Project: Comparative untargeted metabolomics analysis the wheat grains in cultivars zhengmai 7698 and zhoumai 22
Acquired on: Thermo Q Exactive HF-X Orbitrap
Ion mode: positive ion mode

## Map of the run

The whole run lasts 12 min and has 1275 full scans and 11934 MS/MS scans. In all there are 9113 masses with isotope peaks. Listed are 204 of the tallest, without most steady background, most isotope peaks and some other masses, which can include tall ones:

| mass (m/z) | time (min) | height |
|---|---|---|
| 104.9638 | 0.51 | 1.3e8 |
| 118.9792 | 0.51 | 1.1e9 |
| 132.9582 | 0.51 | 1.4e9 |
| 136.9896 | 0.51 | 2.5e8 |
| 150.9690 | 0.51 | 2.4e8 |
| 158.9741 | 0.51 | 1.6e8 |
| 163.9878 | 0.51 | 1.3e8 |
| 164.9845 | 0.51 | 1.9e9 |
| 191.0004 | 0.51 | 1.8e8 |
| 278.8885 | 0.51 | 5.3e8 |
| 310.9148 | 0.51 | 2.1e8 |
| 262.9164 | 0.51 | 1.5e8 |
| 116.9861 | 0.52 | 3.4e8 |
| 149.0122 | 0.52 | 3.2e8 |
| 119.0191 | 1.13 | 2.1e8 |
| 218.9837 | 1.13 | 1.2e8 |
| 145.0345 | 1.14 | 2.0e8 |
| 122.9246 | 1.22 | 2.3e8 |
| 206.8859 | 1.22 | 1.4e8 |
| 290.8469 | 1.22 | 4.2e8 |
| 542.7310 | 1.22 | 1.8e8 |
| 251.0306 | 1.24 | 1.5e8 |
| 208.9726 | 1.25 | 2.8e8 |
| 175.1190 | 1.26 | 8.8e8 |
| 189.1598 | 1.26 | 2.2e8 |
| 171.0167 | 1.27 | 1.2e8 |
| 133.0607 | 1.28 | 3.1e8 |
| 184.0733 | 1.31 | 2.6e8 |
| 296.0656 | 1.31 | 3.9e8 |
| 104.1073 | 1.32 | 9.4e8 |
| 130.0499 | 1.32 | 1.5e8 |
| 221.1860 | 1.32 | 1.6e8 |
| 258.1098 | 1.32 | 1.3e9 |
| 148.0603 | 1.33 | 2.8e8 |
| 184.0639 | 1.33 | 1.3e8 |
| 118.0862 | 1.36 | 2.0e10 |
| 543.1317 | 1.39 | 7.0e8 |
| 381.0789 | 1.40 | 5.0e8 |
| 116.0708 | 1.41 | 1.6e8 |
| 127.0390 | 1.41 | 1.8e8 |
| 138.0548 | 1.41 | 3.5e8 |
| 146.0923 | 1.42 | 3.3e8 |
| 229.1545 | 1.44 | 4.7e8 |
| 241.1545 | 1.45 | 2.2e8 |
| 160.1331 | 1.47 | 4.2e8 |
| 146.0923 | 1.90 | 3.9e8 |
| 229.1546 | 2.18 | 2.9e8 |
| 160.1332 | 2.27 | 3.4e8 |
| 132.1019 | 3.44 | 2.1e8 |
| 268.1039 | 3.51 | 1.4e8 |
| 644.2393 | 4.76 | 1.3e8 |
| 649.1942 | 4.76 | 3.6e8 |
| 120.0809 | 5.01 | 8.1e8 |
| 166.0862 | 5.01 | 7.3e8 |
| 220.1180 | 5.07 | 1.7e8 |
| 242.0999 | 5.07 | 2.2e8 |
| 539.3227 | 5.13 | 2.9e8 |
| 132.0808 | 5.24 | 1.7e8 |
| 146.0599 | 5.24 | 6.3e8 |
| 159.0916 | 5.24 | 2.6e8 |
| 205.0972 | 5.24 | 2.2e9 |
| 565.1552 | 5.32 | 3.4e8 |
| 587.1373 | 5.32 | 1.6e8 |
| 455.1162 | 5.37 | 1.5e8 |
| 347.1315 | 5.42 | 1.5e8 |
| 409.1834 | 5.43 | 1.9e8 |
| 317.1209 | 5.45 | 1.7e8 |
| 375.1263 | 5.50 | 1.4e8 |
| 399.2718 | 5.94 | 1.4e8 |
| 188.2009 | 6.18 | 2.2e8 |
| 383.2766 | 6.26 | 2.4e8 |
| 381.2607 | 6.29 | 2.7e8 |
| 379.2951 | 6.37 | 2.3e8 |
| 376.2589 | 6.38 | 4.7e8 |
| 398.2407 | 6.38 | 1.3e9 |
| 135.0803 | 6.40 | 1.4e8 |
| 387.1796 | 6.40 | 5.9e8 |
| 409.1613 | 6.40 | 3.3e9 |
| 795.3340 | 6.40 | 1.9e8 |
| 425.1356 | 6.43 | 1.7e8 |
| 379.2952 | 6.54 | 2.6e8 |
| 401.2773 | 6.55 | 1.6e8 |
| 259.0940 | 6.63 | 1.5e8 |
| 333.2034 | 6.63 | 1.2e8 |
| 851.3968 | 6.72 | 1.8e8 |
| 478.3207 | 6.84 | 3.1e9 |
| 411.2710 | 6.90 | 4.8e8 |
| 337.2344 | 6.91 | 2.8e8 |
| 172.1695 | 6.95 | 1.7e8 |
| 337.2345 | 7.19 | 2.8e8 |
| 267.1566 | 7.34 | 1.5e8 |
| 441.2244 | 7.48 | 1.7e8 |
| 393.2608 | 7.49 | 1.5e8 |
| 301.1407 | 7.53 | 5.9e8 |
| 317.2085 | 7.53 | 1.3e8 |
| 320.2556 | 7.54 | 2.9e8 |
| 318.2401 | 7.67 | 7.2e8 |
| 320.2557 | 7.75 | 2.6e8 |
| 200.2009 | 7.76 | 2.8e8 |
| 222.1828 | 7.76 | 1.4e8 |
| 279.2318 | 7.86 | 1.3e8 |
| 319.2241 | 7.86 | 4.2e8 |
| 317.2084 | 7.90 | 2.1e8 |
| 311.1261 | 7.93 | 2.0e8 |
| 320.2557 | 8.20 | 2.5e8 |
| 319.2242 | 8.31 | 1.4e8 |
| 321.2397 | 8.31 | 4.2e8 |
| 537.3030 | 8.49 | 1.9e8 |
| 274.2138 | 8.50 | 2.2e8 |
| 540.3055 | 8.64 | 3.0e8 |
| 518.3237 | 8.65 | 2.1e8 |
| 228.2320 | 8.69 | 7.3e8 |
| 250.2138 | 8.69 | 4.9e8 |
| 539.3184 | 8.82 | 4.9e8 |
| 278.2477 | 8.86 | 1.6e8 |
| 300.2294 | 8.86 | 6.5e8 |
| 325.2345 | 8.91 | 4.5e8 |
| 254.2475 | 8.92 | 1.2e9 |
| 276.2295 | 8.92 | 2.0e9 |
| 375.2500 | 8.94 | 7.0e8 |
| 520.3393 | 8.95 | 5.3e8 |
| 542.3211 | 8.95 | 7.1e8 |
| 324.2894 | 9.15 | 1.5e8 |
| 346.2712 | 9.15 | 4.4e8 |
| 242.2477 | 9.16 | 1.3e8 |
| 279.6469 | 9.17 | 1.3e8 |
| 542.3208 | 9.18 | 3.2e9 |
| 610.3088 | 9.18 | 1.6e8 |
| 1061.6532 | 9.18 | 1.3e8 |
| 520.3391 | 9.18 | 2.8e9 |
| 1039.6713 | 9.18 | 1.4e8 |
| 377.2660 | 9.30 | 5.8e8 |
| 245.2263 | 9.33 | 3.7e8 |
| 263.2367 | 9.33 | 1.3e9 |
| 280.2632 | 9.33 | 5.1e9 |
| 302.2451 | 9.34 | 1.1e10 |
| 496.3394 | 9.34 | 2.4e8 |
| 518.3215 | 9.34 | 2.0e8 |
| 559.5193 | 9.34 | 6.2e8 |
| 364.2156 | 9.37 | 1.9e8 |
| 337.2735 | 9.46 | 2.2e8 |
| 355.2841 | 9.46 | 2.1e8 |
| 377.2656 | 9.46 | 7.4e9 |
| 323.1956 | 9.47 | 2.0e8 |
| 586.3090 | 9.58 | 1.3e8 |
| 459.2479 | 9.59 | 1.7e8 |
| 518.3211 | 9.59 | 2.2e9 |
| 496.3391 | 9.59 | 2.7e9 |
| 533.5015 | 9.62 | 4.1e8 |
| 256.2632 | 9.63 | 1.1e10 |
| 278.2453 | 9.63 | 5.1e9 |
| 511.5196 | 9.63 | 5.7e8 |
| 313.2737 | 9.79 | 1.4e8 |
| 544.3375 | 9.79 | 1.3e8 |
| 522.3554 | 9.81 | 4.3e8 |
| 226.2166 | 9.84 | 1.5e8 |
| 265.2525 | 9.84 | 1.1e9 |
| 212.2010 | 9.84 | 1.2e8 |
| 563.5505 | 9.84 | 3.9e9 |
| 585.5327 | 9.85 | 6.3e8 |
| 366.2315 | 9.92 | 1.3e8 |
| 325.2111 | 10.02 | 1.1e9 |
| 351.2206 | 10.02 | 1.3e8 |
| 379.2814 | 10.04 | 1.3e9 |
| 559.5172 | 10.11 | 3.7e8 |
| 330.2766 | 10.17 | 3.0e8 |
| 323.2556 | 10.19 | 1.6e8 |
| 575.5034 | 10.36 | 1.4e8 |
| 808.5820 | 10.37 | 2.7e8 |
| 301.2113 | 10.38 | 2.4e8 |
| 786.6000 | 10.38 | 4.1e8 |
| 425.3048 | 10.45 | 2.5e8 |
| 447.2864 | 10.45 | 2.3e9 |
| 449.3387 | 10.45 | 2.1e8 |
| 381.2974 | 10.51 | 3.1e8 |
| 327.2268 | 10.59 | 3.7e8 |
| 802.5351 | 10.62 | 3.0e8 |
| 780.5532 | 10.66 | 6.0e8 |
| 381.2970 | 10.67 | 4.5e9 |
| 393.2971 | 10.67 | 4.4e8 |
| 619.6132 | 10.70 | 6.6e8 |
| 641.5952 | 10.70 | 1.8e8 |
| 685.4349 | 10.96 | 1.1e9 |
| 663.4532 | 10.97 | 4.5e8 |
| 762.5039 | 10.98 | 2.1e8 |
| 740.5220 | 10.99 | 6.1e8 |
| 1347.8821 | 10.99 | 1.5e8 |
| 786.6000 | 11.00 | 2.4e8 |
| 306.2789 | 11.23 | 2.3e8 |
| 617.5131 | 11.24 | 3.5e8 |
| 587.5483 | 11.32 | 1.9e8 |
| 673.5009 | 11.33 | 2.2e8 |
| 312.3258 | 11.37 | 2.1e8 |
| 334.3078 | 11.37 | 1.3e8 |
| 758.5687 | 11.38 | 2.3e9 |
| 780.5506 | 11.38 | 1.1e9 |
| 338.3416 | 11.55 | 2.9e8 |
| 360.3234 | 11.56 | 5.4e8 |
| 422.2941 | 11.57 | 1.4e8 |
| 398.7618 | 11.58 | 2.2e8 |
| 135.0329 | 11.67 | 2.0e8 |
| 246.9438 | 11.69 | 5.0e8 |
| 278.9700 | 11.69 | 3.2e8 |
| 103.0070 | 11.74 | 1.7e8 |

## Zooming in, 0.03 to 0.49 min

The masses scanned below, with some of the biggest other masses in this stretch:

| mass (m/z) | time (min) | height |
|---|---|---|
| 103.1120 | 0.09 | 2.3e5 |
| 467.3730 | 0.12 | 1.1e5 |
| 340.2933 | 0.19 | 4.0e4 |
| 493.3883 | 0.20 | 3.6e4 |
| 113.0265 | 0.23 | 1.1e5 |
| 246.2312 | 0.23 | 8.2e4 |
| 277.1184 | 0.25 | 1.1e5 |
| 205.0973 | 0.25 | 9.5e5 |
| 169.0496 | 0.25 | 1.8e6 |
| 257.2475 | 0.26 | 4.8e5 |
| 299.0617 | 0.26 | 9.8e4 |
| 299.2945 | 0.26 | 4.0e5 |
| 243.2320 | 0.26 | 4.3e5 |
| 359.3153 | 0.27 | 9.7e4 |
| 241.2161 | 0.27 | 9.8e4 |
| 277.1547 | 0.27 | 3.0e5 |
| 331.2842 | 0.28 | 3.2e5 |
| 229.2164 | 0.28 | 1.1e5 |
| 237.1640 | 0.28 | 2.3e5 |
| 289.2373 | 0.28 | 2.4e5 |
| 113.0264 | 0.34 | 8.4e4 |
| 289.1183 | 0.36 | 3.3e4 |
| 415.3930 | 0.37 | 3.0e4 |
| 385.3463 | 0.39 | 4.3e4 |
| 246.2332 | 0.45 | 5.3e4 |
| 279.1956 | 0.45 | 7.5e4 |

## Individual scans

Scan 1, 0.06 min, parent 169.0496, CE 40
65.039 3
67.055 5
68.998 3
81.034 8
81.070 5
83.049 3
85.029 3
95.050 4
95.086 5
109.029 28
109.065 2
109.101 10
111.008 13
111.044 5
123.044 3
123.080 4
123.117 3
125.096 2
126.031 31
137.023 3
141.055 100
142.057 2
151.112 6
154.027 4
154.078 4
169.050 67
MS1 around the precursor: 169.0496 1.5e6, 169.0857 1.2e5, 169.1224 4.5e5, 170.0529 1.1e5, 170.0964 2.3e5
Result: Composition C8H9O4+; not identified further.
Peak assignments: 169.050 = precursor; 141.055 = C7H9O3+ (loss of CO); 126.031 = C6H6O3+•; 111.044 = C6H7O2+ (loss of C2H2O2); 111.008 = C5H3O3+ (loss of C3H6O); 109.029 = C6H5O2+ (loss of C2H4O2); 95.050 = C6H7O+ (loss of C2H2O3); 81.070 = C6H9+ (loss of C2O4); 81.034 = C5H5O+ (loss of C3H4O3); 67.055 = C5H7+

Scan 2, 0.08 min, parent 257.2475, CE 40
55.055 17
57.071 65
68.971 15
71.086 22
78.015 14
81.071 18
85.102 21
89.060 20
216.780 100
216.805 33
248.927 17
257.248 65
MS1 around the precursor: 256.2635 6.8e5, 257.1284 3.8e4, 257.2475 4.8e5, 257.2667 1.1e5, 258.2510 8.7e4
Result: Ion C16H33O2+, likely [M+H]+ of C16H32O2; structure open.

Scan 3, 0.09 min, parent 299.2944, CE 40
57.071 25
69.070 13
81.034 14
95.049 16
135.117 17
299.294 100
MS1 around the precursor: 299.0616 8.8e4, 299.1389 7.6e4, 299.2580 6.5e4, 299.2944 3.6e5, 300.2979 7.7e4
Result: Composition C19H39O2+; not identified further.
Peak assignments: 299.294 = precursor; 135.117 = C10H15+; 69.070 = C5H9+; 57.071 = C4H9+

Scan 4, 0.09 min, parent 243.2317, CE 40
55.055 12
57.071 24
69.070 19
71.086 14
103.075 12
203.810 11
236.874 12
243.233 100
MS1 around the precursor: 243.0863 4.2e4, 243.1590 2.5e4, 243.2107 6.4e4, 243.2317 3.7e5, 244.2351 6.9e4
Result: Ion C15H31O2+, likely [M+H]+ of C15H30O2; structure open.
Candidates for C15H30O2 [M+H]+, with the chance of each: Methyl tetradecanoate, CCCCCCCCCCCCCC(=O)OC, p=22%; Pentadecanoic acid, CCCCCCCCCCCCCCC(=O)O, p=6%; not listed, p=72%
Peak assignments: 243.233 = precursor; 103.075 = C5H11O2+; 71.086 = C5H11+; 69.070 = C5H9+; 57.071 = C4H9+; 55.055 = C4H7+

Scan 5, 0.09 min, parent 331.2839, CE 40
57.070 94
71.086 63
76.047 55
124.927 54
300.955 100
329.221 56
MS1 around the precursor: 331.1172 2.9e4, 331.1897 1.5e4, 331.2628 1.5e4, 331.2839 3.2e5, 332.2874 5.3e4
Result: Best ion formula, uncertain: C19H39O4+. Much of the strong signal is not assigned to this ion.

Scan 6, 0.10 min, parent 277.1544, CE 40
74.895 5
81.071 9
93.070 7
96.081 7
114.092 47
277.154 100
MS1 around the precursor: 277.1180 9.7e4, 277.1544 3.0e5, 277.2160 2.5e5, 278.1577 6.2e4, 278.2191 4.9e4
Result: Best ion formula, uncertain: C15H21N2O3+. The spectrum may be mixed.
Peak assignments: 277.154 = precursor; 114.092 = C6H12NO+; 96.081 = C6H10N+; 93.070 = C7H9+; 81.071 = C6H9+

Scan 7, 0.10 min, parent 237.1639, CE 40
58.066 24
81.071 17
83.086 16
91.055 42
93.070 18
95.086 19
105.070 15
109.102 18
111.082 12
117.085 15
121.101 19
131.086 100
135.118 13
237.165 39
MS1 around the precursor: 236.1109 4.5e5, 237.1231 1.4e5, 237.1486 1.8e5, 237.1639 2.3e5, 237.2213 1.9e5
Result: Best ion formula, uncertain: C18H21+. A better scan would help confirm this. The spectrum may be mixed.
Peak assignments: 237.165 = precursor; 135.118 = C10H15+; 131.086 = C10H11+; 121.101 = C9H13+; 109.102 = C8H13+; 105.070 = C8H9+; 95.086 = C7H11+; 93.070 = C7H9+; 91.055 = C7H7+; 83.086 = C6H11+; 81.071 = C6H9+

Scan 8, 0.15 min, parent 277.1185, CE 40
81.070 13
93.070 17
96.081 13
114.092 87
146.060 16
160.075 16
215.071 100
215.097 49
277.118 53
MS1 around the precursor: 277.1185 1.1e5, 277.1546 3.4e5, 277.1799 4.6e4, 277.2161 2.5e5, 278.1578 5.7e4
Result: Best ion formula, uncertain: C14H17N2O4+. A better scan would help confirm this. The spectrum may be mixed.
Peak assignments: 277.118 = precursor; 215.071 = C13H11O3+ (loss of CH6N2O); 160.075 = C10H10NO+; 146.060 = C9H8NO+; 114.092 = C6H12NO+; 96.081 = C6H10N+; 93.070 = C7H9+; 81.070 = C6H9+

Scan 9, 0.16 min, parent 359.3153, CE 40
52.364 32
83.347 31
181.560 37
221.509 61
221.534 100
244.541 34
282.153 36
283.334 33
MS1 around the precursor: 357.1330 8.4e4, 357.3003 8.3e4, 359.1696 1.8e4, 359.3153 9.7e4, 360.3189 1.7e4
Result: Best ion formula, uncertain: C21H43O4+. Another ion of the same compound would help confirm this. Much of the strong signal is not assigned to this ion.

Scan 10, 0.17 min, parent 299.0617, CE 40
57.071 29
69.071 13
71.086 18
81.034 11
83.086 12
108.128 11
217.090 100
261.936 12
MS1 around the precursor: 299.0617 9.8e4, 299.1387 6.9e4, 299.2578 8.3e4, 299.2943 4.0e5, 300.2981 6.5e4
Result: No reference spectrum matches. Ranked ion formulas (unconfirmed): C10H19O6S2+ 0.60. The first would be C10H18O6S2 as [M+H]+. Under C10H19O6S2+: assigned ions: 217.090 C10H17O3S+, 83.086 C6H11+, 81.034 C5H5O+, 71.086 C5H11+, 69.071 C5H9+, 57.071 C4H9+. The spectrum may be mixed.

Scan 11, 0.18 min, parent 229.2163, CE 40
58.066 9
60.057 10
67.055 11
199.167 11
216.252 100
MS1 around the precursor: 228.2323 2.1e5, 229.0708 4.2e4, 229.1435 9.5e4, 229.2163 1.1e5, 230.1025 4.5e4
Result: Best ion formula, uncertain: C14H29O2+. Much of the strong signal is not assigned to this ion. The spectrum may be mixed.

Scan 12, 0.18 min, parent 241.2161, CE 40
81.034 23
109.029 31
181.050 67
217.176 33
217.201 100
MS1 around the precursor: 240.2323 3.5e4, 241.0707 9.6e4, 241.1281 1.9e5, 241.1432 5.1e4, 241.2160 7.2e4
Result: Best ion formula, uncertain: C15H29O2+. Much of the strong signal is not assigned to this ion. The spectrum may be mixed.

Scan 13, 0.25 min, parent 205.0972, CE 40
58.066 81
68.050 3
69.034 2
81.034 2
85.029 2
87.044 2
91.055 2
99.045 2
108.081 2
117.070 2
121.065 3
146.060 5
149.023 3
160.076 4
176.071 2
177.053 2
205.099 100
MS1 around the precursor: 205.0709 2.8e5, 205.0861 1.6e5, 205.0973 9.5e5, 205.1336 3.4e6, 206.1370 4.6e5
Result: Composition C11H13N2O2+; not identified further.
Peak assignments: 205.099 = precursor; 160.076 = C10H10NO+ (loss of CH3NO); 146.060 = C9H8NO+ (loss of C2H5NO); 58.066 = C3H8N+

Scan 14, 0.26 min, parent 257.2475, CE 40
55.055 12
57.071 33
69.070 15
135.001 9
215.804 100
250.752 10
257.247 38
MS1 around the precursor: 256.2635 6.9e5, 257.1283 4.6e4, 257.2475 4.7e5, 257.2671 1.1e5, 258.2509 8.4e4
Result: Ion C16H33O2+, likely [M+H]+ of C16H32O2; structure open.

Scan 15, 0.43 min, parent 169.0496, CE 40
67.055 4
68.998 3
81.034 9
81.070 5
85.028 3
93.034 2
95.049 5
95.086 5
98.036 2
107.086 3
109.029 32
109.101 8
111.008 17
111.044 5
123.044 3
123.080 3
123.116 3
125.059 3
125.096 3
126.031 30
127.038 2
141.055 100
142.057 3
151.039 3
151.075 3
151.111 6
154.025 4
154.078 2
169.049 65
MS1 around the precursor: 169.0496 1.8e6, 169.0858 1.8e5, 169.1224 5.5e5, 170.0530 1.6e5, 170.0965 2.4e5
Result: Ion C8H9O4+, likely [M+H]+ of C8H8O4; structure open.
Peak assignments: 169.049 = precursor; 141.055 = C7H9O3+ (loss of CO); 126.031 = C6H6O3+•; 111.044 = C6H7O2+ (loss of C2H2O2); 111.008 = C5H3O3+ (loss of C3H6O); 109.029 = C6H5O2+ (loss of C2H4O2); 95.049 = C6H7O+ (loss of C2H2O3); 81.070 = C6H9+ (loss of C2O4); 81.034 = C5H5O+ (loss of C3H4O3)

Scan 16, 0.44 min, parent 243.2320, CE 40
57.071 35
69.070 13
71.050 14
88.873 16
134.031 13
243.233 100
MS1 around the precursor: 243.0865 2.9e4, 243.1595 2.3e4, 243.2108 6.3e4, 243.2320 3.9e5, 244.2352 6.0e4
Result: Composition C15H31O2+; not identified further.
Peak assignments: 243.233 = precursor; 71.050 = C4H7O+; 69.070 = C5H9+; 57.071 = C4H9+

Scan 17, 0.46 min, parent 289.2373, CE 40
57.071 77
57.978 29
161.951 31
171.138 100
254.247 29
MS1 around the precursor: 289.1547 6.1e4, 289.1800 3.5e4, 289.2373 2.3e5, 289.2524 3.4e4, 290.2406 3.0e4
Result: Composition C16H33O4+; not identified further.
Candidates for C16H32O4 [M+H]+, with the chance of each: 2-(2-butoxyethoxy)ethyl octanoate, CCCCCCCC(=O)OCCOCCOCCCC, p=28%; 2-(2-butoxyethoxy)ethyl 2-ethyl-4-methylpentanoate, CCCCOCCOCCOC(=O)C(CC)CC(C)C, p=5%; Diethylene glycol monolaurate, CCCCCCCCCCCC(=O)OCCOCCO, p=3%; not listed, p=64%
Peak assignments: 171.138 = C10H19O2+; 57.071 = C4H9+

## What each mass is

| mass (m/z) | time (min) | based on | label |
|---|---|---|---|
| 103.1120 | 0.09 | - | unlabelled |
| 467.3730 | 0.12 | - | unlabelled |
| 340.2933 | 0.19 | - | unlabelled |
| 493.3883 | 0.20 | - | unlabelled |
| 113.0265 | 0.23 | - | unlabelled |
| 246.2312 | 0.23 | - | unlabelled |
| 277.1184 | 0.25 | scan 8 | tentatively C14H17N2O4+ (the spectrum may be mixed) |
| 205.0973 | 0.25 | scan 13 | C11H13N2O2+ |
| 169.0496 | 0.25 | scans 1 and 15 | probably C8H8O4 [M+H]+ |
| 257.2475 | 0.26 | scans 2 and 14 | probably C16H32O2 [M+H]+ |
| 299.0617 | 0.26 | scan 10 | unlabelled |
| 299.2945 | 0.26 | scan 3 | C19H39O2+ |
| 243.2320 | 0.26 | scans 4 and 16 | probably C15H30O2 [M+H]+ |
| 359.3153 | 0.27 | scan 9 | tentatively C21H43O4+ (the spectrum may be mixed) |
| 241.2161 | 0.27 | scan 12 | tentatively C15H29O2+ (the spectrum may be mixed) |
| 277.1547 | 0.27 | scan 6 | tentatively C15H21N2O3+ (the spectrum may be mixed) |
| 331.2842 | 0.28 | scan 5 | tentatively C19H39O4+ (the spectrum may be mixed) |
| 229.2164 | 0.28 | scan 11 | tentatively C14H29O2+ (the spectrum may be mixed) |
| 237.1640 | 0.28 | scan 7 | tentatively C18H21+ (the spectrum may be mixed) |
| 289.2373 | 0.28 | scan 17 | C16H33O4+ |
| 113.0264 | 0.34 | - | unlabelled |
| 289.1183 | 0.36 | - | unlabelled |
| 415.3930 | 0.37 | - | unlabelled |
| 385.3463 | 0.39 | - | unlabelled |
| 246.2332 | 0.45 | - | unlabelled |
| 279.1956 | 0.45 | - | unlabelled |